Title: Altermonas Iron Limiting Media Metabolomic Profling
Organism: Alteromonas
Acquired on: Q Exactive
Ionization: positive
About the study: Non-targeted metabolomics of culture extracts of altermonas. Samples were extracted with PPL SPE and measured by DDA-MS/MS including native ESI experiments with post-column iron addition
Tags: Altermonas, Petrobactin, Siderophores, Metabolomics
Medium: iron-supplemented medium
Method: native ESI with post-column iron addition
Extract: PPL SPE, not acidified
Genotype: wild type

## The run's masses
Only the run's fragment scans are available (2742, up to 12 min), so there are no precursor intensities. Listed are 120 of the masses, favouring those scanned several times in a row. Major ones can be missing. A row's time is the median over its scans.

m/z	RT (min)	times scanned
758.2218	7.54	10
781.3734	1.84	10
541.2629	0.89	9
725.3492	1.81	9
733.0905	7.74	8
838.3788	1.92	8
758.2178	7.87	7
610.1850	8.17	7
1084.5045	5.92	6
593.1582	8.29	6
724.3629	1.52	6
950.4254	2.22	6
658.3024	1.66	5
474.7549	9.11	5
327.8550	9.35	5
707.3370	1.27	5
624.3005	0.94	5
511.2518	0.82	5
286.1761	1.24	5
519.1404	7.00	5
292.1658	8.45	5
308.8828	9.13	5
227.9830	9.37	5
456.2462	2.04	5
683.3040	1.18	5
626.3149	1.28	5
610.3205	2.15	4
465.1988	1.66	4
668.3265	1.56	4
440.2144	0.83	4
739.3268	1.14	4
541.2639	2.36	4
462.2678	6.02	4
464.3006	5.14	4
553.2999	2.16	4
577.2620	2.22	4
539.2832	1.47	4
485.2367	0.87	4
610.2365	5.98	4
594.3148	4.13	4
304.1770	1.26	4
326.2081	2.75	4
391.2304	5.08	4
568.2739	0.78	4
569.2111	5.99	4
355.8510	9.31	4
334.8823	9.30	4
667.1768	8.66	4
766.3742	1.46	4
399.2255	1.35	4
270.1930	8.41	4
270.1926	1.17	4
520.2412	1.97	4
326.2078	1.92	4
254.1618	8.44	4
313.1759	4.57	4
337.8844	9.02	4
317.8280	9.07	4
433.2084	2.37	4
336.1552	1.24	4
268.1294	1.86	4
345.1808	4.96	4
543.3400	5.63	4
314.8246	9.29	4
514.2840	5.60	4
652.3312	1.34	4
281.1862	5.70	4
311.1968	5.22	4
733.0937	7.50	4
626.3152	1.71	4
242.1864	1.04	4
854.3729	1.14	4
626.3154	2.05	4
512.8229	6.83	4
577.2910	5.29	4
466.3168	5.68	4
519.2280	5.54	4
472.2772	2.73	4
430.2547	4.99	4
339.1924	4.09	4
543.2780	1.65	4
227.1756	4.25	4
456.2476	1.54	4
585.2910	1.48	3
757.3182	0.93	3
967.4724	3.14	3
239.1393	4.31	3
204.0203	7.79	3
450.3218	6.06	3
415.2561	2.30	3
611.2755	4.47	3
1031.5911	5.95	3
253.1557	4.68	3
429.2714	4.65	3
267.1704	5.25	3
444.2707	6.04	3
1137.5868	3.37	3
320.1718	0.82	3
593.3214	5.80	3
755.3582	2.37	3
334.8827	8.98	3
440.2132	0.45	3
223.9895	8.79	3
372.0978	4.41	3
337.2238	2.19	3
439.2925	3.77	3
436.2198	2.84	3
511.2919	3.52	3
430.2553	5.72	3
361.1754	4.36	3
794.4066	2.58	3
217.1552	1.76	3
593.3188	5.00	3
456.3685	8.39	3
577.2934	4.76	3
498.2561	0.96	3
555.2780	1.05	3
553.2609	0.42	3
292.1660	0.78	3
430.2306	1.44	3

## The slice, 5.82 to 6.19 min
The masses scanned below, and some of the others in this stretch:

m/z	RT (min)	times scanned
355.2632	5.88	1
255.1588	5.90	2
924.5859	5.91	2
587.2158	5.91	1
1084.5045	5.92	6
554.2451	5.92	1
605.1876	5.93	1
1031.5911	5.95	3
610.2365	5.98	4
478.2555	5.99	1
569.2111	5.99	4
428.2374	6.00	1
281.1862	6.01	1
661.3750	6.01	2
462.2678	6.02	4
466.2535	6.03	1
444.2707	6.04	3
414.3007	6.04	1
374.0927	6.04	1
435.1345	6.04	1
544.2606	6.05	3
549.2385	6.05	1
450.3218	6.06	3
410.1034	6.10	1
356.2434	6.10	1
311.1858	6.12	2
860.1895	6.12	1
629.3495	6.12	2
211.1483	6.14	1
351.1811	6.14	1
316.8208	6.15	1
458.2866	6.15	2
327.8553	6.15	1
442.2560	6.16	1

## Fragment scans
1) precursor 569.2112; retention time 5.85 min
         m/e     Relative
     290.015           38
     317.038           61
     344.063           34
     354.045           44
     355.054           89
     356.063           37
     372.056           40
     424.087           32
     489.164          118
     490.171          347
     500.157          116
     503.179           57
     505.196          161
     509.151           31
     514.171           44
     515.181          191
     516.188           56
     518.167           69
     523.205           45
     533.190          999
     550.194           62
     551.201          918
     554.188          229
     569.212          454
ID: Losses from the precursor: H2O to 551.201, 2 H2O to 533.190, 3 H2O to 515.181, CH2O2 + H2O to 505.196. Formula candidates: C27H34N2NaO10+, score 0.80. Top candidate: [M+Na]+ of C27H34N2O10. If C27H34N2NaO10+: fragments: 551.201 C27H32N2NaO9+, 523.205 C26H32N2NaO8+, 516.188 C26H30NO10+, 514.171 C26H28NO10+, 505.196 C26H30N2NaO7+, 500.157 C25H26NO10+, 490.171 C24H28NO10+, 355.054 C15H12N2NaO7+, 354.045 C14H12NO10+, 317.038 C12H10N2NaO7+.

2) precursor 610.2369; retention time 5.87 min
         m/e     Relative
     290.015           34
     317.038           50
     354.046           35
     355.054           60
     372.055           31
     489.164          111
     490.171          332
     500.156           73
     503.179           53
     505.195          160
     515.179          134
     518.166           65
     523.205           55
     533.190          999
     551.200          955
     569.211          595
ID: No confident match or formula.

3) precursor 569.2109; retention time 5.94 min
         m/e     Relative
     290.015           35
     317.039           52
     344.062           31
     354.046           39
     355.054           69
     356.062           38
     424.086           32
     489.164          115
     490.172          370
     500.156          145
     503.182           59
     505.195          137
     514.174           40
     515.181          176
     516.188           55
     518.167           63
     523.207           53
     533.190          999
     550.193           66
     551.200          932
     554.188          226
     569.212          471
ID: Precursor ion composition C27H34N2NaO10+; no structure assigned.
Assigned peaks: 569.212: precursor; 554.188: C26H31N2NaO10+•; 551.200: C27H32N2NaO9+; 523.207: C26H32N2NaO8+; 516.188: C26H30NO10+; 505.195: C26H30N2NaO7+; 500.156: C25H26NO10+; 490.172: C24H28NO10+; 355.054: C15H12N2NaO7+; 317.039: C12H10N2NaO7+

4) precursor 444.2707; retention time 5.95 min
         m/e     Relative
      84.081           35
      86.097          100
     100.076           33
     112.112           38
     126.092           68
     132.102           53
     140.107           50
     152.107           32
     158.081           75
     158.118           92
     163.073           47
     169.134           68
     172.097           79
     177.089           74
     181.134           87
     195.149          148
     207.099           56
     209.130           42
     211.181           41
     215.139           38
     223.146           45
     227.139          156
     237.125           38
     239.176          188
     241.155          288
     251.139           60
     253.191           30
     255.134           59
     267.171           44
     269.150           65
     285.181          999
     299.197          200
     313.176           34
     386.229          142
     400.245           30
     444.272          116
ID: Likely formula C21H37N3O7 ([M+H]+, ion C21H38N3O7+). (p = 0.83). Class: Carboxylic acids and derivatives.
Assigned peaks: 444.272: precursor; 386.229: C18H32N3O6+; 299.197: C15H27N2O4+; 285.181: C14H25N2O4+; 269.150: C13H21N2O4+; 267.171: C14H23N2O3+; 255.134: C12H19N2O4+; 251.139: C13H19N2O3+; 241.155: C12H21N2O3+; 239.176: C13H23N2O2+; 227.139: C11H19N2O3+; 211.181: C12H23N2O+; 195.149: C11H19N2O+; 181.134: C10H17N2O+; 172.097: C8H14NO3+; 169.134: C9H17N2O+; 158.118: C8H16NO2+; 158.081: C7H12NO3+; 140.107: C8H14NO+; 132.102: C6H14NO2+; 126.092: C7H12NO+; 86.097: C5H12N+

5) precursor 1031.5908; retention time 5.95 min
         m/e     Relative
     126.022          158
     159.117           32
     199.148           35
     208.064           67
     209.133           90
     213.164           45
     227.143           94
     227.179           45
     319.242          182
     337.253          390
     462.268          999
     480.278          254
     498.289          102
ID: Ion formula C52H91N2O14S2+; adduct and structure open. (p = 1.00).
Assigned peaks: 498.289: C26H44NO6S+; 480.278: C26H42NO5S+; 462.268: C26H40NO4S+; 227.179: C17H23+; 227.143: C16H19O+; 213.164: C16H21+; 208.064: C7H14NO4S+; 126.022: C2H8NO3S+

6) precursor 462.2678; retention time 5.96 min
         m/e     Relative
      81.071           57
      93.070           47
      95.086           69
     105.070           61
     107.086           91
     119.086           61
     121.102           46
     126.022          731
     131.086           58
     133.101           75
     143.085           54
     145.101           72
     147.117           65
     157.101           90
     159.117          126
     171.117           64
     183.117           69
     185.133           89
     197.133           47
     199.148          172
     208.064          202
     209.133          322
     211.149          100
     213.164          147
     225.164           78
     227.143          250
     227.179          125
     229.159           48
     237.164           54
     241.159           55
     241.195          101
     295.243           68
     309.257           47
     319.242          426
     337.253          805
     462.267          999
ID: Tentative composition C26H40NO4S+. Possibly formed in the source. (p = 0.64).
Assigned peaks: 462.267: precursor; 337.253: C24H33O+; 319.242: C24H31+; 309.257: C23H33+; 295.243: C22H31+; 241.195: C18H25+; 241.159: C17H21O+; 237.164: C18H21+; 229.159: C16H21O+; 227.143: C16H19O+; 225.164: C17H21+; 213.164: C16H21+; 211.149: C16H19+; 209.133: C16H17+; 208.064: C7H14NO4S+; 199.148: C15H19+; 197.133: C15H17+; 185.133: C14H17+; 183.117: C14H15+; 171.117: C13H15+; 159.117: C12H15+; 157.101: C12H13+; 147.117: C11H15+; 145.101: C11H13+; 143.085: C11H11+; 133.101: C10H13+; 131.086: C10H11+; 126.022: C2H8NO3S+; 121.102: C9H13+; 119.086: C9H11+; 107.086: C8H11+; 105.070: C8H9+; 95.086: C7H11+; 93.070: C7H9+; 81.071: C6H9+

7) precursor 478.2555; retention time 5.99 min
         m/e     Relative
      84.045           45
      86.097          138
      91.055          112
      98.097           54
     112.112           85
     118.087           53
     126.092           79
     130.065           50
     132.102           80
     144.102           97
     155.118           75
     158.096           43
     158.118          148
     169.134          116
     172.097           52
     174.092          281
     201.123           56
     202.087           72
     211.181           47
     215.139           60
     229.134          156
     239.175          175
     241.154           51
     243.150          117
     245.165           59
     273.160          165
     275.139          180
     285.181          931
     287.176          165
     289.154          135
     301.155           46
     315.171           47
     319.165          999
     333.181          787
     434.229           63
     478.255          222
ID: Likely formula C24H35N3O7 ([M+H]+, ion C24H36N3O7+). (p = 0.92).
Assigned peaks: 478.255: precursor; 434.229: C22H32N3O6+; 333.181: C18H25N2O4+; 319.165: C17H23N2O4+; 315.171: C18H23N2O3+; 301.155: C17H21N2O3+; 289.154: C16H21N2O3+; 287.176: C17H23N2O2+; 285.181: C14H25N2O4+; 275.139: C15H19N2O3+; 273.160: C16H21N2O2+; 245.165: C15H21N2O+; 243.150: C15H19N2O+; 241.154: C12H21N2O3+; 239.175: C13H23N2O2+; 229.134: C14H17N2O+; 215.139: C10H19N2O3+; 211.181: C12H23N2O+; 202.087: C12H12NO2+; 201.123: C9H17N2O3+; 174.092: C11H12NO+; 172.097: C8H14NO3+; 169.134: C9H17N2O+; 158.118: C8H16NO2+; 158.096: C11H12N+; 155.118: C8H15N2O+; 144.102: C7H14NO2+; 132.102: C6H14NO2+; 130.065: C9H8N+; 126.092: C7H12NO+; 118.087: C5H12NO2+; 112.112: C7H14N+; 98.097: C6H12N+; 91.055: C7H7+; 86.097: C5H12N+; 84.045: C4H6NO+

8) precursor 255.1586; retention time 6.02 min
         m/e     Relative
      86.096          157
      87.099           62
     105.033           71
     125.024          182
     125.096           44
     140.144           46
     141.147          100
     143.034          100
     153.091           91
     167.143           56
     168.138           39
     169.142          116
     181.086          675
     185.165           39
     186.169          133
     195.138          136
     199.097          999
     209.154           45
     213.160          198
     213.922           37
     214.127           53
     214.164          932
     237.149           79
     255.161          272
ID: Losses from the precursor: C4H8 to 199.097, C2H4O2 to 195.138. Low-mass fragments fit 167.143 C11H19O+, 143.034 C6H7O4+, 125.024 C6H5O3+.

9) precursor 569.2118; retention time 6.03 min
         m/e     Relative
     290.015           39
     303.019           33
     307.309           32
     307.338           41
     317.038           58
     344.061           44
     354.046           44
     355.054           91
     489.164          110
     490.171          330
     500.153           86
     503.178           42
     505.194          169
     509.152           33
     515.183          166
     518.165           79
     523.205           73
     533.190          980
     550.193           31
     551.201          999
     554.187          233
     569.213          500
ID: Losses from the precursor: H2O to 551.201, 2 H2O to 533.190, CH2O2 + H2O to 505.194. Formula candidates: C27H34N2NaO10+, score 0.46.

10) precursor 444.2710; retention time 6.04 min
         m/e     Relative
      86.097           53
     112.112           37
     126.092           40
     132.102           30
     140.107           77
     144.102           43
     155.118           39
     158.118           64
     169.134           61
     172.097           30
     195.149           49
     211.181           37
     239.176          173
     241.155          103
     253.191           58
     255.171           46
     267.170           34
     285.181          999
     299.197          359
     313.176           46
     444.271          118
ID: Likely formula C21H37N3O7 ([M+H]+, ion C21H38N3O7+). (p = 0.87).
Assigned peaks: 444.271: precursor; 313.176: C15H25N2O5+; 299.197: C15H27N2O4+; 285.181: C14H25N2O4+; 255.171: C13H23N2O3+; 253.191: C14H25N2O2+; 241.155: C12H21N2O3+; 239.176: C13H23N2O2+; 195.149: C11H19N2O+; 169.134: C9H17N2O+; 158.118: C8H16NO2+; 144.102: C7H14NO2+; 140.107: C8H14NO+; 86.097: C5H12N+

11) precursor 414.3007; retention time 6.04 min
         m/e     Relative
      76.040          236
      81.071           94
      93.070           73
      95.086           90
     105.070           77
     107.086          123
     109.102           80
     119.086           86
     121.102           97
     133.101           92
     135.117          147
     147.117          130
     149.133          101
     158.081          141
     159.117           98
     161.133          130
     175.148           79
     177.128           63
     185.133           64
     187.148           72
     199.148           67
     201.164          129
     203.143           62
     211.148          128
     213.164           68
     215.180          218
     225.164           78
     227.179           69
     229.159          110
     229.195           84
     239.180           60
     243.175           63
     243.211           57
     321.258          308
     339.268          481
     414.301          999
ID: Ion formula C26H40NO3+; adduct and structure open. (p = 1.00).
Assigned peaks: 414.301: precursor; 339.268: C24H35O+; 321.258: C24H33+; 243.211: C18H27+; 243.175: C17H23O+; 239.180: C18H23+; 229.195: C17H25+; 229.159: C16H21O+; 227.179: C17H23+; 225.164: C17H21+; 215.180: C16H23+; 213.164: C16H21+; 211.148: C16H19+; 203.143: C14H19O+; 201.164: C15H21+; 199.148: C15H19+; 187.148: C14H19+; 185.133: C14H17+; 177.128: C12H17O+; 175.148: C13H19+; 161.133: C12H17+; 159.117: C12H15+; 158.081: C7H12NO3+; 149.133: C11H17+; 147.117: C11H15+; 135.117: C10H15+; 133.101: C10H13+; 121.102: C9H13+; 119.086: C9H11+; 109.102: C8H13+; 107.086: C8H11+; 105.070: C8H9+; 95.086: C7H11+; 93.070: C7H9+; 81.071: C6H9+; 76.040: C2H6NO2+

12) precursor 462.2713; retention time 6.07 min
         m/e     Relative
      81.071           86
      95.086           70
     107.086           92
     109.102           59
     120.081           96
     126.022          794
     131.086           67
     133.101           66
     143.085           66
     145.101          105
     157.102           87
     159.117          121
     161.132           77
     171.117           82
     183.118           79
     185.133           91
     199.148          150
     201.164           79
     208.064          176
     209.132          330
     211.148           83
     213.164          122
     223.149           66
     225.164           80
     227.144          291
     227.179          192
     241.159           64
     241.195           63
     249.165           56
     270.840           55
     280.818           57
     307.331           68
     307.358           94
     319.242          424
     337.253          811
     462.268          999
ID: Low-mass fragments fit 171.117 C13H15+, 161.132 C12H17+, 159.117 C12H15+, 157.102 C12H13+, 145.101 C11H13+, 143.085 C11H11+, 133.101 C10H13+, 131.086 C10H11+, 120.081 C8H10N+, 107.086 C8H11+.

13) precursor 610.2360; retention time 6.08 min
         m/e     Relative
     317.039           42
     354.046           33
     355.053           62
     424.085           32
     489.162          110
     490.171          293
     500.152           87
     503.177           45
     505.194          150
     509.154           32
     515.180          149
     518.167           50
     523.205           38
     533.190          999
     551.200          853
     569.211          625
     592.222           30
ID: No annotation.

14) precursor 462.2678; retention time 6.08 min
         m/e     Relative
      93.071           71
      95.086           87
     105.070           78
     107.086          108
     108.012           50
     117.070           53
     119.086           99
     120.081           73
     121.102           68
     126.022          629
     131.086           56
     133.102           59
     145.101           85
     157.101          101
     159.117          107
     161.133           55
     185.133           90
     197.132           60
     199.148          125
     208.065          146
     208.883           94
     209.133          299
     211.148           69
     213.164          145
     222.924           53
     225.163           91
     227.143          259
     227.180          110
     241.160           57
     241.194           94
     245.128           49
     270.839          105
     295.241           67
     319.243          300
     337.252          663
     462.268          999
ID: Tentative composition C26H40NO4S+. (p = 0.64).
Assigned peaks: 462.268: precursor; 337.252: C24H33O+; 319.243: C24H31+; 241.160: C17H21O+; 227.180: C17H23+; 227.143: C16H19O+; 225.163: C17H21+; 213.164: C16H21+; 211.148: C16H19+; 209.133: C16H17+; 199.148: C15H19+; 197.132: C15H17+; 185.133: C14H17+; 161.133: C12H17+; 159.117: C12H15+; 157.101: C12H13+; 145.101: C11H13+; 133.102: C10H13+; 131.086: C10H11+; 126.022: C2H8NO3S+; 121.102: C9H13+; 120.081: C8H10N+; 119.086: C9H11+; 117.070: C9H9+; 108.012: C2H6NO2S+; 107.086: C8H11+; 105.070: C8H9+; 95.086: C7H11+; 93.071: C7H9+

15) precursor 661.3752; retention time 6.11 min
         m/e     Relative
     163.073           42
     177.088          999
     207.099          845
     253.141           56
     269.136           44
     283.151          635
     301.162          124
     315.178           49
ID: Formula candidates: C31H58NaO13+, score 0.26.

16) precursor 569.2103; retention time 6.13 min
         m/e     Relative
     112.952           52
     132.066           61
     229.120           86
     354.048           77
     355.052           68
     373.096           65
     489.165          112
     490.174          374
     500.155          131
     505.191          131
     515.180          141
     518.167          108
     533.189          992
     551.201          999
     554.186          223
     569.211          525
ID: Losses from the precursor: H2O to 551.201, 2 H2O to 533.189, 3 H2O to 515.180. Low-mass fragments fit 132.066 C5H10NO3+.

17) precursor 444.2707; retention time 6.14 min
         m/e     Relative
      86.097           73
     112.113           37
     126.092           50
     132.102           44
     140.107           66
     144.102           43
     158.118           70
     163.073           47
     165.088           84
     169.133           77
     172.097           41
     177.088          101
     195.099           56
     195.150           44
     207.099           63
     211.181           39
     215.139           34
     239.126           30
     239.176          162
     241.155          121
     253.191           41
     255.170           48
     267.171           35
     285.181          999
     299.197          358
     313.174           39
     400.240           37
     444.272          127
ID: Likely formula C21H37N3O7 ([M+H]+, ion C21H38N3O7+). (p = 0.85).
Assigned peaks: 444.272: precursor; 299.197: C15H27N2O4+; 285.181: C14H25N2O4+; 255.170: C13H23N2O3+; 253.191: C14H25N2O2+; 241.155: C12H21N2O3+; 239.176: C13H23N2O2+; 195.150: C11H19N2O+; 172.097: C8H14NO3+; 169.133: C9H17N2O+; 158.118: C8H16NO2+; 144.102: C7H14NO2+; 140.107: C8H14NO+; 132.102: C6H14NO2+; 126.092: C7H12NO+; 86.097: C5H12N+

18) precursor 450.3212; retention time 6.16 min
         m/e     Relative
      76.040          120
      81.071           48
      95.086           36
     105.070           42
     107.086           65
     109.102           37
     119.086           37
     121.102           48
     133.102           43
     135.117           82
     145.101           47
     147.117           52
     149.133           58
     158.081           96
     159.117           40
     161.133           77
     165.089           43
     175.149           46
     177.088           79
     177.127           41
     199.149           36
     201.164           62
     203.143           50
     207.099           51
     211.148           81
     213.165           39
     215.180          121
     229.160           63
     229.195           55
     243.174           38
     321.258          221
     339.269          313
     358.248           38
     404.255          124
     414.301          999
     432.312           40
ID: Glycoursodeoxycholic acid, CC(CCC(=O)NCC(=O)O)C1CCC2C3C(O)CC4CC(O)CCC4(C)C3CCC12C or a close isomer (C26H43NO5, [M+H]+). (p = 0.97).
Assigned peaks: 414.301: C26H40NO3+; 404.255: C24H36O5+•; 339.269: C24H35O+; 321.258: C24H33+; 229.195: C17H25+; 229.160: C16H21O+; 215.180: C16H23+; 211.148: C16H19+; 203.143: C14H19O+; 201.164: C15H21+; 177.127: C12H17O+; 175.149: C13H19+; 161.133: C12H17+; 159.117: C12H15+; 158.081: C7H12NO3+; 149.133: C11H17+; 147.117: C11H15+; 145.101: C11H13+; 135.117: C10H15+; 133.102: C10H13+; 121.102: C9H13+; 107.086: C8H11+; 105.070: C8H9+; 81.071: C6H9+; 76.040: C2H6NO2+

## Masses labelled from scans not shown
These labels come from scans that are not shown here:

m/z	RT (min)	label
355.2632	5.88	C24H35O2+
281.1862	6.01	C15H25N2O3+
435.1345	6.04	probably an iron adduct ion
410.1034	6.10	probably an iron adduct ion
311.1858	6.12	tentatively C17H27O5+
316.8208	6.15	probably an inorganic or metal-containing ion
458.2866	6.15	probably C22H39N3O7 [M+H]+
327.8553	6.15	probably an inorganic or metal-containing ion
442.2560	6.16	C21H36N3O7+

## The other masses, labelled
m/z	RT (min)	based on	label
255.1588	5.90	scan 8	unknown
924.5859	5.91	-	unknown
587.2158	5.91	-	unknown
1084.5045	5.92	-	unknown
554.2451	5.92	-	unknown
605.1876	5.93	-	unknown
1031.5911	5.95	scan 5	C52H91N2O14S2+
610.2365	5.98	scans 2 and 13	unknown
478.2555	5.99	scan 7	probably C24H35N3O7 [M+H]+
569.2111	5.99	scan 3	C27H34N2NaO10+
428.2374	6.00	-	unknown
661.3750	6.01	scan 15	unknown
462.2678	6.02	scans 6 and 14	tentatively C26H40NO4S+
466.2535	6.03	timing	probably [M+Na]+ of the molecule that gives 444.2707 (C21H37N3O7)
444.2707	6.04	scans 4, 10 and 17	probably C21H37N3O7 [M+H]+
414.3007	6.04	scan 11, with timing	probably [M+H-2H2O]+ of the molecule that gives 450.3218 (Glycoursodeoxycholic acid or an isomer)
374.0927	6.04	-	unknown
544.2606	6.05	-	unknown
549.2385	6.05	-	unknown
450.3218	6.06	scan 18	Glycoursodeoxycholic acid or an isomer, C26H43NO5 [M+H]+
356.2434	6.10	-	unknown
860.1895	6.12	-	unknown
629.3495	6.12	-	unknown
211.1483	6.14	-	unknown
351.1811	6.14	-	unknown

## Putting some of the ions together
- At 6.04 min, 2 masses probably come from one molecule, C21H37N3O7: 444.2707 [M+H]+ and 466.2535 [M+Na]+.
- At 6.06 min, 2 masses probably come from one molecule, Glycoursodeoxycholic acid or an isomer (C26H43NO5): 450.3218 [M+H]+ and 414.3007 [M+H-2H2O]+.